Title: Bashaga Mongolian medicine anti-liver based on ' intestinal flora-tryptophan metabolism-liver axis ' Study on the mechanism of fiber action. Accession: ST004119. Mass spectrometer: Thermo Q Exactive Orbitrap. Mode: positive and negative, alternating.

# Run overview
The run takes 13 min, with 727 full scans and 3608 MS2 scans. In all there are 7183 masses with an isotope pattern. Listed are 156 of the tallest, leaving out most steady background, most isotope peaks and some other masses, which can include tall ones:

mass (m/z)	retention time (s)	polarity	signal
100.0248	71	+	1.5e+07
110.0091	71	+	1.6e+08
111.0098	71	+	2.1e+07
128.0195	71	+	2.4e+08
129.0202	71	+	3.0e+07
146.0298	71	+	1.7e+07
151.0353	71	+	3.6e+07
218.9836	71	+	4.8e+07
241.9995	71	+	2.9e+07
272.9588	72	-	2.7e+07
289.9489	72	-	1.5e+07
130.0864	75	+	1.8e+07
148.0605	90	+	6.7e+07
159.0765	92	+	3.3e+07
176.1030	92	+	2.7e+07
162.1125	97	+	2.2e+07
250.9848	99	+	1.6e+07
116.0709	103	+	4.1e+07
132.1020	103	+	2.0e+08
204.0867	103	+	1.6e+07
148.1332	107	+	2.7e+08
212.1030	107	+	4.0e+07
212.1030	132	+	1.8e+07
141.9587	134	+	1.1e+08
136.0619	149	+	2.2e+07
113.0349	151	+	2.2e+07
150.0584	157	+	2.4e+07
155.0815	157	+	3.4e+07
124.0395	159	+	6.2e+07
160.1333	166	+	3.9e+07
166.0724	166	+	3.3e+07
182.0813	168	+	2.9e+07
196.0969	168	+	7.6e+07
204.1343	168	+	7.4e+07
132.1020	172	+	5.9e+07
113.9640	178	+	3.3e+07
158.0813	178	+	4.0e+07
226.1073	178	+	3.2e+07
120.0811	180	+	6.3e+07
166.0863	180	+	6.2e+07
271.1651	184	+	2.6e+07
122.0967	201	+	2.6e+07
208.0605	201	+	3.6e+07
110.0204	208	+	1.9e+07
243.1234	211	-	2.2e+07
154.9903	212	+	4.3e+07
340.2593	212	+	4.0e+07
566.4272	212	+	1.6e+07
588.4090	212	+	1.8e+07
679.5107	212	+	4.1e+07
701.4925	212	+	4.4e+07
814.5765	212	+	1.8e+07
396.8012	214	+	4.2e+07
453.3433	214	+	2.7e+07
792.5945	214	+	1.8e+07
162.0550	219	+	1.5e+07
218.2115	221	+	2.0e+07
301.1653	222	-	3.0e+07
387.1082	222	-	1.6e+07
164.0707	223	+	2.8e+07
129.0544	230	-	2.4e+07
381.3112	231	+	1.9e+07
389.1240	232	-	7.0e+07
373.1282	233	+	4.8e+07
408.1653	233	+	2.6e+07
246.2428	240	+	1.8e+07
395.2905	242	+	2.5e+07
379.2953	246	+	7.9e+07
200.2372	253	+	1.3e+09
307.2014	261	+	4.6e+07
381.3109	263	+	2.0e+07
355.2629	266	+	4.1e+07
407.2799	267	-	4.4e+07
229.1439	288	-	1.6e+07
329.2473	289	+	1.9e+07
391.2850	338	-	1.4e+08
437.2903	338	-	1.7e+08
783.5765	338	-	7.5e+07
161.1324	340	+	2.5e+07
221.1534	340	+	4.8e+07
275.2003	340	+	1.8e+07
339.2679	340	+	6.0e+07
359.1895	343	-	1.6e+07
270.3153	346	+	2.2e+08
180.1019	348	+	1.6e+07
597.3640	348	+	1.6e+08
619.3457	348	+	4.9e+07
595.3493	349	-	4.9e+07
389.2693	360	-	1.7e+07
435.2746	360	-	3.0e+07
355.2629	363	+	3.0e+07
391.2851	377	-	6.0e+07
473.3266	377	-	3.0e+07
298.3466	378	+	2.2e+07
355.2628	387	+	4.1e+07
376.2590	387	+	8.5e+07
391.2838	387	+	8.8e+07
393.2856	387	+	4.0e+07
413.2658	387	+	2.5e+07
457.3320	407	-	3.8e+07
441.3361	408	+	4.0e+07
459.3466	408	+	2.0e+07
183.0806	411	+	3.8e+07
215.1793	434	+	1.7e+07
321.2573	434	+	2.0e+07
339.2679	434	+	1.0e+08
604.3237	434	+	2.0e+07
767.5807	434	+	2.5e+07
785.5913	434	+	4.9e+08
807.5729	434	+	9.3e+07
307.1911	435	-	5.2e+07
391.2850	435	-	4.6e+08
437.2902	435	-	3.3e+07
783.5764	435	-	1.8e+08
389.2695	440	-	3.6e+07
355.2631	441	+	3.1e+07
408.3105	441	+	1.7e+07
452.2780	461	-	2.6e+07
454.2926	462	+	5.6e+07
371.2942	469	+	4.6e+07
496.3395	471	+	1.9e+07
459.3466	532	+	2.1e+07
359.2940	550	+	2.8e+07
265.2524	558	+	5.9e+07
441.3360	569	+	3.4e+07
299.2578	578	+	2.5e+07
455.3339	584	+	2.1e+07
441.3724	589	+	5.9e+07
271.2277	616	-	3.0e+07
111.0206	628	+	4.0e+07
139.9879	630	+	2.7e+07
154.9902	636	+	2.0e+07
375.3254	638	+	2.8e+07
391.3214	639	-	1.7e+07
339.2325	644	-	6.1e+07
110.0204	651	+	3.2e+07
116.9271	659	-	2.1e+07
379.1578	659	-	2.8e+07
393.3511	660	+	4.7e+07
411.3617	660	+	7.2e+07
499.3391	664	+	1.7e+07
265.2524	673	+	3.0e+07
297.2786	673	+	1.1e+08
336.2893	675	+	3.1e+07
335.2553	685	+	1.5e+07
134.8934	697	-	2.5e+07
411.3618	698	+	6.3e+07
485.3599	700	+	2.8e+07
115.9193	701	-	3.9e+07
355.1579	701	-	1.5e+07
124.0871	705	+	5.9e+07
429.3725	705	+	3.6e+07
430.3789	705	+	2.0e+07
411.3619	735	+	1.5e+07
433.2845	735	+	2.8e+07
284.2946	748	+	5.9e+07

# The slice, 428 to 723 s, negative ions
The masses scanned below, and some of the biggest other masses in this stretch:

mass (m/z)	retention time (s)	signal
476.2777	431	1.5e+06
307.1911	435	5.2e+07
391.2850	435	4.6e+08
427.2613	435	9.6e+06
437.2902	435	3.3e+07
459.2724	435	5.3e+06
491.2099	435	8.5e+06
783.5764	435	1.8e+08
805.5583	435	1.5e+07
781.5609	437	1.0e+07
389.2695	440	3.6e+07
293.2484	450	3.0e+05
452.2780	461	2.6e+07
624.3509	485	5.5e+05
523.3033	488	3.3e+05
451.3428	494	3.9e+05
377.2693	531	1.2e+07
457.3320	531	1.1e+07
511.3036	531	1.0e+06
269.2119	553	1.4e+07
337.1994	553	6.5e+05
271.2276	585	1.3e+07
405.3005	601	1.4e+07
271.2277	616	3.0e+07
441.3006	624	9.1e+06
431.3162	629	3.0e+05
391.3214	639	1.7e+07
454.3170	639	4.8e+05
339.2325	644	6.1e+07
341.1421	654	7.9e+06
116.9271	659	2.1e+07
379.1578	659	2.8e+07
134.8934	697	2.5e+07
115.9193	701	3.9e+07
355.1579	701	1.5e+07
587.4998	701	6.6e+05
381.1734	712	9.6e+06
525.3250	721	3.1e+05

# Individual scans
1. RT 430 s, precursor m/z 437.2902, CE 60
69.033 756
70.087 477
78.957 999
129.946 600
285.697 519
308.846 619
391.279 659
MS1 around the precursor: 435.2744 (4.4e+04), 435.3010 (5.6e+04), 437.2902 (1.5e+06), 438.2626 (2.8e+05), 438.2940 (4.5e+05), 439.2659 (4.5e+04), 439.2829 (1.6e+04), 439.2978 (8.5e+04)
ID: Ion formula C25H41O6-; adduct and structure open. This scan alone may not settle the call. Much of the strong signal is not assigned to this ion.

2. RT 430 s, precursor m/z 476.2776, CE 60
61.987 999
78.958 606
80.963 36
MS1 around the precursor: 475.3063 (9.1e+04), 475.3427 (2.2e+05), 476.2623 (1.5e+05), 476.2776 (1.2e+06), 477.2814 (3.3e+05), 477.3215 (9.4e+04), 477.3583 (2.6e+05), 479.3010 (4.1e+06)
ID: Ion formula probably C23H43NO7P-. This scan alone may not settle the call. Much of the strong signal is not assigned to this ion.

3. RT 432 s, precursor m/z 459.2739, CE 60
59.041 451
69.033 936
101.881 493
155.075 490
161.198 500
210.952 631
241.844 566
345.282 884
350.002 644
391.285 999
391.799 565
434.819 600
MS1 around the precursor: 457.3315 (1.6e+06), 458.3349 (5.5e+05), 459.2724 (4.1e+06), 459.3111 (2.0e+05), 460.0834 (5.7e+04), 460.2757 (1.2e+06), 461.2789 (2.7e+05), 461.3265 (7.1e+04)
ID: Appears at about the same time as scan 1, and the two masses fit one molecule, C24H40O4, as [M+HCOO]- there and [M-H+HCOONa]- here. The ion is then C25H40NaO6-.

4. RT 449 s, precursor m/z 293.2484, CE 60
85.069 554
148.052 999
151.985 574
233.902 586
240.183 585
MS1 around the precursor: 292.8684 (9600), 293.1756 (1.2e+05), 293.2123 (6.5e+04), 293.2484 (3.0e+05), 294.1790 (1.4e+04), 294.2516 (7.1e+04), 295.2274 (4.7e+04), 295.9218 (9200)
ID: Ion formula probably C19H33O2-. Much of the strong signal is not assigned to this ion.

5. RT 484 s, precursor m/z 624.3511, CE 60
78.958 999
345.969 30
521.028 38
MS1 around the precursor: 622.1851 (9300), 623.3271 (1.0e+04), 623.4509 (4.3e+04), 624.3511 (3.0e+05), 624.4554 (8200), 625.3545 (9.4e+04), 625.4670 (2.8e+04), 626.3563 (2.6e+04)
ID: Ion formula probably C29H55NO11P-. Much of the strong signal is not assigned to this ion.

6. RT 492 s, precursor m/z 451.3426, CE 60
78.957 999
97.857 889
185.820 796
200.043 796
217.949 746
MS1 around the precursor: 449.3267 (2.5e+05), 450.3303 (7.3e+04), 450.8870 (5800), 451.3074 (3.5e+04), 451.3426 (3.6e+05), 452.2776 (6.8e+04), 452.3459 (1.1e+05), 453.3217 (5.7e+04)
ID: Ion formula probably C27H47O5-. Much of the strong signal is not assigned to this ion.

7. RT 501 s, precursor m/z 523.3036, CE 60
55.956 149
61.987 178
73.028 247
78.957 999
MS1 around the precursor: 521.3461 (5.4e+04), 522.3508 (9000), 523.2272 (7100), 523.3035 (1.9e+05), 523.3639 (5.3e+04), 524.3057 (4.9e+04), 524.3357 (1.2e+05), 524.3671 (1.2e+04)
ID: Ion formula probably C25H48O9P-. Much of the strong signal is not assigned to this ion.

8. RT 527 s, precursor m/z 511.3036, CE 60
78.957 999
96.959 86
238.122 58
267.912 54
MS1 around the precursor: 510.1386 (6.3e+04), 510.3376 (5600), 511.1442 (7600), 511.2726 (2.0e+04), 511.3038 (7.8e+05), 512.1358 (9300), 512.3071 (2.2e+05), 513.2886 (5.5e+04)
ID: Ion formula probably C24H48O9P-. Much of the strong signal is not assigned to this ion.

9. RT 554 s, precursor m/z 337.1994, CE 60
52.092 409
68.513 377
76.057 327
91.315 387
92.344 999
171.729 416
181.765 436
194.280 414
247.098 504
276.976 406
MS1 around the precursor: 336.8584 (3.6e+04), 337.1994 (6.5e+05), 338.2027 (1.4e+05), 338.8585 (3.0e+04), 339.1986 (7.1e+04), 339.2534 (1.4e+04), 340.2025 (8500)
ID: Ion formula probably C17H30NaO5-. This ion alone may not settle the call. Much of the strong signal is not assigned to this ion.

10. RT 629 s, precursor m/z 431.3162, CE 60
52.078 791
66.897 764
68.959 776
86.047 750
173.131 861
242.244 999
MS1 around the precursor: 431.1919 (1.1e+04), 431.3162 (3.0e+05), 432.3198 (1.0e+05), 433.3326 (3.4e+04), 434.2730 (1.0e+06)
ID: Ion formula probably C27H43O4-. Much of the strong signal is not assigned to this ion.

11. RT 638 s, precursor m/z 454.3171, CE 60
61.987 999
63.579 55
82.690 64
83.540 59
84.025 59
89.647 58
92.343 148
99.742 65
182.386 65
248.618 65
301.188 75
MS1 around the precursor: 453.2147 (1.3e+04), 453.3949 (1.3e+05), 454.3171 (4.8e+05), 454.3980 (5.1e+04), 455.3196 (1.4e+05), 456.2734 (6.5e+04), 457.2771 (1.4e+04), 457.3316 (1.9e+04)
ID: Ion formula probably C25H44NO6-.

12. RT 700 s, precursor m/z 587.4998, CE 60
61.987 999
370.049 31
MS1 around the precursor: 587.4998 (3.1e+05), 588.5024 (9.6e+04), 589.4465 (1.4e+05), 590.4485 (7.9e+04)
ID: Reads as inorganic or metal-containing ion.

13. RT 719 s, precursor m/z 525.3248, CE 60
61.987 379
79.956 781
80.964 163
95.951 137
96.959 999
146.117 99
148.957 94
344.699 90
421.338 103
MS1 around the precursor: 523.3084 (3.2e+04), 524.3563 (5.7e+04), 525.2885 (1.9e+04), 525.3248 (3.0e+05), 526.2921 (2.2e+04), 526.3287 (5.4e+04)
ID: Ion formula probably C29H49O6S-. This ion alone may not settle the call. Much of the strong signal is not assigned to this ion.

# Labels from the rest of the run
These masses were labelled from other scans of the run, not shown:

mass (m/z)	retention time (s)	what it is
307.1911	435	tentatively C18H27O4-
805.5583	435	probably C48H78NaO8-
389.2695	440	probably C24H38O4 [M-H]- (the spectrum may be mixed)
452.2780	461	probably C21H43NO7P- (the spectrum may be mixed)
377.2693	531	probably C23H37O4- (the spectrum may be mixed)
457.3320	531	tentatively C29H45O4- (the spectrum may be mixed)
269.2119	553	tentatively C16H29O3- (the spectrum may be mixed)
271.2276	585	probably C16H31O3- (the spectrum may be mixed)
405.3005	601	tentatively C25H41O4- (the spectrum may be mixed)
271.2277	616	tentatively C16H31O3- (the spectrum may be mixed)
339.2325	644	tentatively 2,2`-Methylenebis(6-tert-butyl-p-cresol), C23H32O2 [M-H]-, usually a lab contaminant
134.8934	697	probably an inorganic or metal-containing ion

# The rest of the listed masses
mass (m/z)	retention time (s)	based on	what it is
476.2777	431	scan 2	tentatively C23H43NO7P- (the spectrum may be mixed)
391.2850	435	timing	probably [M-H]- of the molecule that gives 437.2902 (C24H40O4)
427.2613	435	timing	probably [M+Cl]- of the molecule that gives 437.2902 (C24H40O4)
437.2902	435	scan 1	probably C25H41O6- (the spectrum may be mixed), which with 391.2850, 427.2613, 459.2724 and 783.5764 fits [M+HCOO]- of C24H40O4
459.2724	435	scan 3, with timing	probably [M-H+HCOONa]- of the molecule that gives 437.2902 (C24H40O4)
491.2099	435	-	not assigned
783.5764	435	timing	probably [2M-H]- of the molecule that gives 437.2902 (C24H40O4)
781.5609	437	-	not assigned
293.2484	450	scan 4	tentatively C19H33O2- (the spectrum may be mixed)
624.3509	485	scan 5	tentatively C29H55NO11P- (the spectrum may be mixed)
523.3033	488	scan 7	tentatively C25H48O9P- (the spectrum may be mixed)
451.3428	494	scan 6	tentatively C27H47O5- (the spectrum may be mixed)
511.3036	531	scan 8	tentatively C24H48O9P- (the spectrum may be mixed)
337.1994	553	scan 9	tentatively C17H30NaO5- (the spectrum may be mixed)
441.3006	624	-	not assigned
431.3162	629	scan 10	tentatively C27H43O4- (the spectrum may be mixed)
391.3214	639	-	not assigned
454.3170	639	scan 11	tentatively C25H44NO6-
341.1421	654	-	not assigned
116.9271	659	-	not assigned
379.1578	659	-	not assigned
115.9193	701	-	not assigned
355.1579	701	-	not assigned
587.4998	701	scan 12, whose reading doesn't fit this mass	not assigned
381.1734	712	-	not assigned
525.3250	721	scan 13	tentatively C29H49O6S- (the spectrum may be mixed)

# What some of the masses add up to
- At 435 s, 5 masses probably come from one molecule, C24H40O4: 437.2902 [M+HCOO]-, 391.2850 [M-H]-, 427.2613 [M+Cl]-, 459.2724 [M-H+HCOONa]- and 783.5764 [2M-H]-.